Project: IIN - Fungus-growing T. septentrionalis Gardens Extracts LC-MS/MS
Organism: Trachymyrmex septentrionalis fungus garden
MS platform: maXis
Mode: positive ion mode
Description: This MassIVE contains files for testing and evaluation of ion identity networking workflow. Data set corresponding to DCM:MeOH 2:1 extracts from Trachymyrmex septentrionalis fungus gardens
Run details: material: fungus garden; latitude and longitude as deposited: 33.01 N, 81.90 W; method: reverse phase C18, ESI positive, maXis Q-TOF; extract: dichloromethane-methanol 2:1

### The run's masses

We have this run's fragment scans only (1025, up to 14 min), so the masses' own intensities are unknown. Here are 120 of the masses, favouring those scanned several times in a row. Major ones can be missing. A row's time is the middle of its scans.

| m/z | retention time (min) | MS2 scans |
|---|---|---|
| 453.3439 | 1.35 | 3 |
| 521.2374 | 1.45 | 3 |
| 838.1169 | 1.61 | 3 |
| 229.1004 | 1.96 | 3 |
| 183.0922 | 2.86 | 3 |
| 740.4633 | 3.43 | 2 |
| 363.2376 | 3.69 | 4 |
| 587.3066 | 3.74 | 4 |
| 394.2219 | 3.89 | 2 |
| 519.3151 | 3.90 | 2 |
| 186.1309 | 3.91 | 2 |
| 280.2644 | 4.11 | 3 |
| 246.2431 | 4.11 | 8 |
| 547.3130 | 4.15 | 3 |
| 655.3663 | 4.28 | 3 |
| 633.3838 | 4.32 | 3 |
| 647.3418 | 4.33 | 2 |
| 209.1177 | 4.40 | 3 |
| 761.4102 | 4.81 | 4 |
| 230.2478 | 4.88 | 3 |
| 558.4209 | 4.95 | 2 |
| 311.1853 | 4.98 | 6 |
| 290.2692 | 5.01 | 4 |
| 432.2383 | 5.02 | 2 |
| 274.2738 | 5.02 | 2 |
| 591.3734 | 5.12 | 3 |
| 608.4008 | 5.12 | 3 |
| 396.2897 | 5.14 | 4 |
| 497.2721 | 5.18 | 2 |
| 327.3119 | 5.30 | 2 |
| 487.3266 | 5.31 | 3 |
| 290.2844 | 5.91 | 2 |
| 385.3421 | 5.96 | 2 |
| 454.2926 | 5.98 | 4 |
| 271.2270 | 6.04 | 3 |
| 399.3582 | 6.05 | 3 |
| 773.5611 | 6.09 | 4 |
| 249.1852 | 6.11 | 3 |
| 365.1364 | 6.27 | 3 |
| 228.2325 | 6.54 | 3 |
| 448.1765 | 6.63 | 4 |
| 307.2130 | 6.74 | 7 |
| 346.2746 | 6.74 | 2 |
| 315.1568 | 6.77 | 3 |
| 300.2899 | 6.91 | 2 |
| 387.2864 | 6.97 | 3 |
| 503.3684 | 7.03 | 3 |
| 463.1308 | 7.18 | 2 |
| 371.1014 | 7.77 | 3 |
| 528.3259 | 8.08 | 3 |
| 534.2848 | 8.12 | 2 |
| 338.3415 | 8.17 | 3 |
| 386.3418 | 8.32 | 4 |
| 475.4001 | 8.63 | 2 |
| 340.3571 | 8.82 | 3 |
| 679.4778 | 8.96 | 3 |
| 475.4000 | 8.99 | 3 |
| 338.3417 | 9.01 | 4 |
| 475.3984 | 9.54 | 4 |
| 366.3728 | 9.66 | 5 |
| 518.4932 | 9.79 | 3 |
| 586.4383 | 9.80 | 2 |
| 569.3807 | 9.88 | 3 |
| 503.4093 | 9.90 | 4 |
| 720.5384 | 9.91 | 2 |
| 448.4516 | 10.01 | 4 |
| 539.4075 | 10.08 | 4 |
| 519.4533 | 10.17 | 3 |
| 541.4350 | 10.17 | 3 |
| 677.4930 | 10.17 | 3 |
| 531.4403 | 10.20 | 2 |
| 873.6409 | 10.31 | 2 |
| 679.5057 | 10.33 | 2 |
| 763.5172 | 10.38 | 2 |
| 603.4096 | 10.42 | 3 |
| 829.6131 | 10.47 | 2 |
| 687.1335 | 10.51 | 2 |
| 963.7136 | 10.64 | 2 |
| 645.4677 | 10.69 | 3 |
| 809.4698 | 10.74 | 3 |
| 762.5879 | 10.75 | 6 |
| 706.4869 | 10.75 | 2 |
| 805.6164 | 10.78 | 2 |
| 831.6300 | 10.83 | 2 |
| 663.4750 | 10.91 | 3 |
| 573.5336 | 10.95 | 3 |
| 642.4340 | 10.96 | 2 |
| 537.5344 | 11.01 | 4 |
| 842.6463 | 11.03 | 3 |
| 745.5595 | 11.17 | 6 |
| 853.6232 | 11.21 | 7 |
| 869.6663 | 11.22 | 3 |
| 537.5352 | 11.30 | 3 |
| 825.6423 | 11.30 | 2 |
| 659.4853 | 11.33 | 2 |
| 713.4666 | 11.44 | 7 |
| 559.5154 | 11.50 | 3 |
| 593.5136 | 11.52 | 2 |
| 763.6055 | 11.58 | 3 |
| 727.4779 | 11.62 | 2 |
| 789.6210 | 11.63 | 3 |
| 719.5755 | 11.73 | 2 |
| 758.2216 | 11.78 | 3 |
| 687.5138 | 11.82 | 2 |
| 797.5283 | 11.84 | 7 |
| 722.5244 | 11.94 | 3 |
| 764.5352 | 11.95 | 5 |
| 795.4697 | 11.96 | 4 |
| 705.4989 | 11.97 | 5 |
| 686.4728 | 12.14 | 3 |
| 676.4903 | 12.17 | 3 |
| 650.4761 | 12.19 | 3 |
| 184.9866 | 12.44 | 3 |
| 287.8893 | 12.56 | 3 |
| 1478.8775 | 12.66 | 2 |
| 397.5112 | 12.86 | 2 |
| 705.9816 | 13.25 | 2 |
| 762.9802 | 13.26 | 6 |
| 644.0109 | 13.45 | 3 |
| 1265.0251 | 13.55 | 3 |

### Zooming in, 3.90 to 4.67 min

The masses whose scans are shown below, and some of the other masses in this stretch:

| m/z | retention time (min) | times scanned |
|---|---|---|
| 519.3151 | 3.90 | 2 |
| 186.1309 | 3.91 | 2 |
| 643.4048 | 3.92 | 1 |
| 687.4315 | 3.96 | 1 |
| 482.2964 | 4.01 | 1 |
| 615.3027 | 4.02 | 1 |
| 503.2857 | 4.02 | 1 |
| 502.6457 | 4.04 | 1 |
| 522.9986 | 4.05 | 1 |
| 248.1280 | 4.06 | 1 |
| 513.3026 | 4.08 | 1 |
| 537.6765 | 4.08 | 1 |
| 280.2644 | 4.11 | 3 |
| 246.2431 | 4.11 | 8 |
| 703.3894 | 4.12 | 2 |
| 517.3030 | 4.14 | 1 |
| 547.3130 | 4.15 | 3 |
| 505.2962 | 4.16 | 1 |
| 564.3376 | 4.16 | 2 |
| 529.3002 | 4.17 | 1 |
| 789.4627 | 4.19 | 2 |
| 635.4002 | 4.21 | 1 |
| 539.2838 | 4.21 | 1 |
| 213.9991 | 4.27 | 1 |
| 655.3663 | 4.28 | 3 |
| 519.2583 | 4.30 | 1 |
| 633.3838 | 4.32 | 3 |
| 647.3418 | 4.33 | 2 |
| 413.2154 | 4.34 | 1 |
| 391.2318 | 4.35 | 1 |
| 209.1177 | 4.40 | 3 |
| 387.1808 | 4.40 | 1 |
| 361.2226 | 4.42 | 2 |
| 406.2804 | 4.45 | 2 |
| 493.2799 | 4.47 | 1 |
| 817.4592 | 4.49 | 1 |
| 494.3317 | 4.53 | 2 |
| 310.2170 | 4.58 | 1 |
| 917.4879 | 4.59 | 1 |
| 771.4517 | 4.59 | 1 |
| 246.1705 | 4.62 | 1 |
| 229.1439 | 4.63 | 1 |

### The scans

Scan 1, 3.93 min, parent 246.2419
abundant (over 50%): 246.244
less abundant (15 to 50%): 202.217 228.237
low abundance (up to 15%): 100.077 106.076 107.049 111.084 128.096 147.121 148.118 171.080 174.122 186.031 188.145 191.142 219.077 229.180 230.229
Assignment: Best ion formula, uncertain: C14H32NO2+.

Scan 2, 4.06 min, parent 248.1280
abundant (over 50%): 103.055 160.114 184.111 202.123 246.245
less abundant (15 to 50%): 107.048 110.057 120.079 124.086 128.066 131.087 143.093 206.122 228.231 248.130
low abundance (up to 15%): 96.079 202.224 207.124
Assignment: C14H18NO3+; most likely C14H17NO3 as [M+H]+. No structure assigned. Much of the strong signal is not assigned to this ion.

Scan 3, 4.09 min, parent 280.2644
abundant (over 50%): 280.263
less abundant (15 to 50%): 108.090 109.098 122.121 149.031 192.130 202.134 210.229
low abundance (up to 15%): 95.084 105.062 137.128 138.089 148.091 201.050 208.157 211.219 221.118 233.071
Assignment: Best ion formula, uncertain: C18H34NO+. This scan alone may not settle the call. Much of the strong signal is not assigned to this ion.

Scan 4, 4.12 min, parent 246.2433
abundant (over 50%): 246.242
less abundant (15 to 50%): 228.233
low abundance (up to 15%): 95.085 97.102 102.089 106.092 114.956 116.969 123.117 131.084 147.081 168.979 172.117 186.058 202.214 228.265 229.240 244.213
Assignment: Best ion formula, uncertain: C14H32NO2+.

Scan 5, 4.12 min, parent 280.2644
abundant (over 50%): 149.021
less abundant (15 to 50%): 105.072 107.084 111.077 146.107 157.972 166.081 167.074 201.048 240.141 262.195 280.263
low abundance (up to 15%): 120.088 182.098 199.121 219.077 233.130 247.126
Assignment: Best ion formula, uncertain: C18H34NO+. This scan alone may not settle the call. Much of the strong signal is not assigned to this ion.

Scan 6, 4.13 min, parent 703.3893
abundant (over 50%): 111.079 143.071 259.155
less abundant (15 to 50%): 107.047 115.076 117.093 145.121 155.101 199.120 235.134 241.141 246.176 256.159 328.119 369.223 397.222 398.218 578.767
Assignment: Small ions: 115.076 C6H11O2+.

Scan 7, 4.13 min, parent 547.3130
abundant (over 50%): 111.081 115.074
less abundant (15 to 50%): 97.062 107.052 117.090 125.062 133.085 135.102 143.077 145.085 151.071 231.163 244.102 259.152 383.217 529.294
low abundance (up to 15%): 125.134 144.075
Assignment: Small ions: 111.081 C7H11O+.

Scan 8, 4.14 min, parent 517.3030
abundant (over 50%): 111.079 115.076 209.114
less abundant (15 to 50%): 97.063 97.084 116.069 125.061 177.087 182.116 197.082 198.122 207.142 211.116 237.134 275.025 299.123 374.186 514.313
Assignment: Small ions: 116.069 C5H10NO2+, 115.076 C6H11O2+.

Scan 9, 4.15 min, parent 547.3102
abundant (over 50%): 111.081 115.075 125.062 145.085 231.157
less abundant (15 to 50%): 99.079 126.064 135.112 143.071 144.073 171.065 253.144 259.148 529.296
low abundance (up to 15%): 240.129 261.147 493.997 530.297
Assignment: Best ion formula, uncertain: C27H47O11+.
Fragment ions:
m/z 529.296 C27H45O10+ (H2O lost)
m/z 261.147 C16H21O3+
m/z 259.148 C20H19+
m/z 253.144 C14H21O4+
m/z 231.157 C12H23O4+
m/z 171.065 C8H11O4+
m/z 145.085 C7H13O3+
m/z 143.071 C7H11O3+
m/z 115.075 C6H11O2+
m/z 111.081 C7H11O+
m/z 99.079 C6H11O+

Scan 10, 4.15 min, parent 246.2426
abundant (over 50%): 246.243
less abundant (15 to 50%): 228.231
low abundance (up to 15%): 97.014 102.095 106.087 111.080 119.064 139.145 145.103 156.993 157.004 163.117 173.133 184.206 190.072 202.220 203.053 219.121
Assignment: Best ion formula, uncertain: C14H32NO2+.

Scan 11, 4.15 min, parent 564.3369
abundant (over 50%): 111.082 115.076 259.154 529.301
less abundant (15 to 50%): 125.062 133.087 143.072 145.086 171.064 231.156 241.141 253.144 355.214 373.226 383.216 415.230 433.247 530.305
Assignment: Losses from the precursor: H2O + NH3 to 529.301. Small ions: 115.076 C6H11O2+, 111.082 C7H11O+.

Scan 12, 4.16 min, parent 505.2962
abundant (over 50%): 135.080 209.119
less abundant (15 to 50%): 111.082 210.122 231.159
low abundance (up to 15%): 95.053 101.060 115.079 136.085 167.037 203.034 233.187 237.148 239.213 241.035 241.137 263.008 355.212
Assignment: Small ions: 111.082 C7H11O+.

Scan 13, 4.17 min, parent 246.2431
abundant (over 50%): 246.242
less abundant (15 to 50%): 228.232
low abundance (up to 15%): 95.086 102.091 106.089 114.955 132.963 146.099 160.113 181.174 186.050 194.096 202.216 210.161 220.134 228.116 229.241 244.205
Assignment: C14H32NO2+; most likely C14H31NO2 as [M+H]+. No structure assigned.

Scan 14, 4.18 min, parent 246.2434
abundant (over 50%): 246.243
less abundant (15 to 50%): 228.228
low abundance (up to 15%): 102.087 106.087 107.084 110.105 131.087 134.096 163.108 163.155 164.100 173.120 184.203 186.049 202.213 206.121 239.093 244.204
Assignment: Best ion formula, uncertain: C14H32NO2+.

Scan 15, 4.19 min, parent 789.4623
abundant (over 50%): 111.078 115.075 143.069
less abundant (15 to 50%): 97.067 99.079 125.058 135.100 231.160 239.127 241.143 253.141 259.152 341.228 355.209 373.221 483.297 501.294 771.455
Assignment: Losses from the precursor: H2O to 771.455. Small ions: 135.100 C6H15O3+.

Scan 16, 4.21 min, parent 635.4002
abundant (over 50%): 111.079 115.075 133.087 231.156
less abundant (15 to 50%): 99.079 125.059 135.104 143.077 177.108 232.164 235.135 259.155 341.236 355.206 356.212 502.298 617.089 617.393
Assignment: Losses from the precursor: H2O to 617.393.

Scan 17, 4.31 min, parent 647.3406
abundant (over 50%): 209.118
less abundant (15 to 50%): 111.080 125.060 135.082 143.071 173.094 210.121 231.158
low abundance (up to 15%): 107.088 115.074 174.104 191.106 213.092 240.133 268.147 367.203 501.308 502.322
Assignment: Best ion formula, uncertain: C35H51O11+.
Fragment ions:
m/z 501.308 C26H45O9+ (C9H6O2 lost)
m/z 231.158 C12H23O4+
m/z 213.092 C14H13O2+
m/z 209.118 C12H17O3+
m/z 191.106 C12H15O2+
m/z 143.071 C7H11O3+
m/z 125.060 C7H9O2+
m/z 115.074 C6H11O2+
m/z 111.080 C7H11O+

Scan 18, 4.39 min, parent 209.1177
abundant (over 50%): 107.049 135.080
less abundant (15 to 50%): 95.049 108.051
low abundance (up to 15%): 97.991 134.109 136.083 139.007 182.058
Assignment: C12H17O3+; most likely C12H16O3 as [M+H]+. No structure assigned.
Fragment ions:
m/z 135.080 C9H11O+ (C3H6O2 lost)
m/z 107.049 C7H7O+ (C5H10O2 lost)
m/z 95.049 C6H7O+ (C6H10O2 lost)

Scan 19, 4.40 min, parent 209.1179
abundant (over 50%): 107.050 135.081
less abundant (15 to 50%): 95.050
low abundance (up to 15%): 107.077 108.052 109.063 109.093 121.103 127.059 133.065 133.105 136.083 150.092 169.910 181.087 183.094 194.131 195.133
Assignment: Formula candidates: C12H17O3+, score 0.50. If C12H17O3+: assigned product ions: 181.087 C10H13O3+, 135.081 C9H11O+, 133.065 C9H9O+, 107.050 C7H7O+, 95.050 C6H7O+.

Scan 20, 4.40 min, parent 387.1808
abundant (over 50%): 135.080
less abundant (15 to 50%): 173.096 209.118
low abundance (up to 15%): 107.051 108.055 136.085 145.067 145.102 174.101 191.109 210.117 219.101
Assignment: Composition C22H27O6+; not identified further.
Possible structures for C22H26O6 [M+H]+ (probability):
CC(C)(c1ccc(OCC(O)COC=O)cc1)c1ccc(OCC2CO2)cc1 13%
CC(C)(c1ccc(OCC(O)CO)cc1)c1ccc(OCC2CC(=O)O2)cc1 (in silico) 4%
something else 83%
Fragment ions:
m/z 219.101 C13H15O3+ (C9H12O3 lost)
m/z 209.118 C12H17O3+ (C10H10O3 lost)
m/z 173.096 C12H13O+
m/z 135.080 C9H11O+

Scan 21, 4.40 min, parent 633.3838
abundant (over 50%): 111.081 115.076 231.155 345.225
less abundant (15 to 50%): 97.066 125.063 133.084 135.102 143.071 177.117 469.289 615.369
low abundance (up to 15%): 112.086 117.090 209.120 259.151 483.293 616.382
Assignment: Small ions: 97.066 C6H9O+.

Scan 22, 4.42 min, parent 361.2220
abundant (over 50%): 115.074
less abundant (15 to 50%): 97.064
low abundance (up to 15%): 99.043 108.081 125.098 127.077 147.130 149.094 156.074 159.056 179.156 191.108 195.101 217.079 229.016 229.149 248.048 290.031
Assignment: Small ions: 108.081 C7H10N+.

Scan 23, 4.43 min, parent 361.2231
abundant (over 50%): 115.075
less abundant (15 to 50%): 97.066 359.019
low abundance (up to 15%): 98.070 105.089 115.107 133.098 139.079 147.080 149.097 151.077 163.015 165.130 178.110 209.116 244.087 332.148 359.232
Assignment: Small ions: 97.066 C6H9O+. Formula candidates: C19H29N4O3+, score 0.09.

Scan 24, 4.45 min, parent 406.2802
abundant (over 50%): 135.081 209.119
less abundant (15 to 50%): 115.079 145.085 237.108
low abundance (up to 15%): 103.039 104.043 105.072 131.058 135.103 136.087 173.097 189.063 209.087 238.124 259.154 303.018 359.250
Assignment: Small ions: 135.081 C9H11O+, 103.039 C4H7O3+.

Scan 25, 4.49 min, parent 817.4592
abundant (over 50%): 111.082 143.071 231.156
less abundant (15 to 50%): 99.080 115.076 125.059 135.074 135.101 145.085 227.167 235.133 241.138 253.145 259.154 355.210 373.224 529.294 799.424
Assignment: Small ions: 135.101 C6H15O3+, 115.076 C6H11O2+, 111.082 C7H11O+.

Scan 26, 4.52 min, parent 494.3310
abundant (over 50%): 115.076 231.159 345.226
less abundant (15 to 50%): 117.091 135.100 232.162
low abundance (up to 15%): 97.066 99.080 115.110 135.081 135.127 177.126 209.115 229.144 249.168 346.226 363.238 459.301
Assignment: Tentatively 2,2-bis(6-hydroxyhexanoyloxymethyl)butyl 6-hydroxyhexanoate, CCC(COC(=O)CCCCCO)(COC(=O)CCCCCO)COC(=O)CCCCCO or a related isomer (C24H44O9, [M+NH4]+). Likely class: Fatty Acyls.
Possible structures for C24H44O9 [M+NH4]+ (probability):
2,2-bis(6-hydroxyhexanoyloxymethyl)butyl 6-hydroxyhexanoate, CCC(COC(=O)CCCCCO)(COC(=O)CCCCCO)COC(=O)CCCCCO 41%
something else 59%
Fragment ions:
m/z 345.226 C18H33O6+ (C6H15NO3 lost)
m/z 249.168 C12H25O5+
m/z 231.159 C12H23O4+
m/z 229.144 C12H21O4+
m/z 209.115 C12H17O3+
m/z 135.100 C6H15O3+
m/z 135.081 C9H11O+
m/z 117.091 C6H13O2+
m/z 115.076 C6H11O2+
m/z 99.080 C6H11O+
m/z 97.066 C6H9O+

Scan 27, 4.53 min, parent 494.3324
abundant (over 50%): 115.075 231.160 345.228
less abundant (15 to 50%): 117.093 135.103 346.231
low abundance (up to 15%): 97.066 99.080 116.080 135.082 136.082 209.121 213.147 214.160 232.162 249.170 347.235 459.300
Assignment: Composition C24H48NO9+; not identified further. Likely class: Fatty Acyls.
Fragment ions:
m/z 345.228 C18H33O6+ (C6H15NO3 lost)
m/z 249.170 C12H25O5+
m/z 231.160 C12H23O4+
m/z 213.147 C12H21O3+
m/z 135.082 C9H11O+
m/z 115.075 C6H11O2+
m/z 99.080 C6H11O+

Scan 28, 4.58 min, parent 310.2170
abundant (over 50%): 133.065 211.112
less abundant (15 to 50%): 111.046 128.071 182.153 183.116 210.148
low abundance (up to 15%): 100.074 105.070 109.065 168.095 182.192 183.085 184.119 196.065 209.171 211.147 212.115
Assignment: C21H28NO+; most likely C21H27NO as [M+H]+. No structure assigned.
Possible structures for C21H27NO [M+H]+ (probability):
Oc1cccc(C(CCN2CCCCCC2)c2ccccc2)c1 (in silico) 10%
1-[1-(4-methoxyphenyl)-2-phenylethyl]-2-methylpiperidine, COc1ccc(C(Cc2ccccc2)N2CCCCC2C)cc1 5%
Oc1ccc(C(CCN2CCCCCC2)c2ccccc2)cc1 (in silico) 5%
something else 80%
Fragment ions:
m/z 211.147 C16H19+ (C5H9NO lost)
m/z 211.112 C15H15O+ (C6H13N lost)
m/z 183.116 C14H15+ (C7H13NO lost)
m/z 182.153 C11H20NO+ (C10H8 lost)
m/z 133.065 C9H9O+ (C12H19N lost)
m/z 109.065 C7H9O+
m/z 105.070 C8H9+
m/z 100.074 C5H10NO+

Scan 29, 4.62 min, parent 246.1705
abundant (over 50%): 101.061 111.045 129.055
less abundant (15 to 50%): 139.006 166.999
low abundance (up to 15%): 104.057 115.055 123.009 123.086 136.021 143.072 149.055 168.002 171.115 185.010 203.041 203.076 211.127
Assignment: Composition C12H24NO4+; not identified further.
Fragment ions:
m/z 129.055 C6H9O3+ (C6H15NO lost)
m/z 115.055 C9H7+
m/z 111.045 C6H7O2+

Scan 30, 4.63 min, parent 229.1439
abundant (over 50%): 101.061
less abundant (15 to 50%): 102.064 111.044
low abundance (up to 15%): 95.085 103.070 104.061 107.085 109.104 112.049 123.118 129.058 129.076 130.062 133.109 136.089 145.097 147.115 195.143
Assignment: C12H21O4+; most likely C12H20O4 as [M+H]+. No structure assigned. This scan alone may not settle the call.
Fragment ions:
m/z 111.044 C6H7O2+ (C6H14O2 lost)
m/z 107.085 C8H11+ (C4H10O4 lost)
m/z 101.061 C5H9O2+ (C7H12O2 lost)
m/z 95.085 C7H11+ (C5H10O4 lost)

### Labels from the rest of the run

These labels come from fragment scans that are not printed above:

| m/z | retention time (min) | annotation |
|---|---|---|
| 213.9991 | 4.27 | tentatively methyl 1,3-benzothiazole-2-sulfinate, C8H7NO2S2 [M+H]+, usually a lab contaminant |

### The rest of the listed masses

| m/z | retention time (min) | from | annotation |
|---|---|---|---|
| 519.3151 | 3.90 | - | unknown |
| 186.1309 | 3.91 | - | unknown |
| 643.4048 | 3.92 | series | likely an ethoxylated polymer, in a series with steps of C2H4O |
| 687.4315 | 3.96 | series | likely an ethoxylated polymer, in a series with steps of C2H4O |
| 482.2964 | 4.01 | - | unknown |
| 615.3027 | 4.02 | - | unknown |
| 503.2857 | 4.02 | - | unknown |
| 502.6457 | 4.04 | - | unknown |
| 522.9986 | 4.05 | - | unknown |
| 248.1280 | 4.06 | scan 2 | probably C14H17NO3 [M+H]+ (the spectrum may be mixed) |
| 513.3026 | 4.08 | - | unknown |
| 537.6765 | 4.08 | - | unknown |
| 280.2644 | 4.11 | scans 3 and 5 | tentatively C18H34NO+ (the spectrum may be mixed) |
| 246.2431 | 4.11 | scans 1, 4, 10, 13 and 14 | probably C14H31NO2 [M+H]+ |
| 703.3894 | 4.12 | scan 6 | unknown |
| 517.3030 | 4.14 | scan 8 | unknown |
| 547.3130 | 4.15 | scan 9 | tentatively C27H47O11+ |
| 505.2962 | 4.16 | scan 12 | unknown |
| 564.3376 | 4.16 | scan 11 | unknown |
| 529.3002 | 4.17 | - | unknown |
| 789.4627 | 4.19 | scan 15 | unknown |
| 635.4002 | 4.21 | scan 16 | unknown |
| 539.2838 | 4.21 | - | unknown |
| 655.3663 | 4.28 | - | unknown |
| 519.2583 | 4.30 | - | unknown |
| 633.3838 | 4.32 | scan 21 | unknown |
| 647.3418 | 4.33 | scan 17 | tentatively C35H51O11+ |
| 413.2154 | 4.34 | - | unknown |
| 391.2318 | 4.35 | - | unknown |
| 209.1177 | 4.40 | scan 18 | probably C12H16O3 [M+H]+ |
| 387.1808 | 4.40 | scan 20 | C22H27O6+ |
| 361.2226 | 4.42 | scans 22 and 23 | unknown |
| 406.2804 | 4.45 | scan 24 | unknown |
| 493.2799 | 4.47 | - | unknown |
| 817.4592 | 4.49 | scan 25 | unknown |
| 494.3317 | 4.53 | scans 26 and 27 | tentatively 2,2-bis(6-hydroxyhexanoyloxymethyl)butyl 6-hydroxyhexanoate or an isomer, C24H44O9 [M+NH4]+, usually a lab contaminant |
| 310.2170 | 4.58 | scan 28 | probably C21H27NO [M+H]+ |
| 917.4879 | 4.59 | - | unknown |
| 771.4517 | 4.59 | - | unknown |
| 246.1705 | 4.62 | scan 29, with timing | probably [M+NH4]+ of the molecule that gives 229.1439 (C12H20O4) |
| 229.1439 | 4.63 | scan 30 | probably C12H20O4 [M+H]+ |

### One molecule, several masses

- At 4.63 min, 2 masses probably come from one molecule, C12H20O4: 229.1439 [M+H]+ and 246.1705 [M+NH4]+.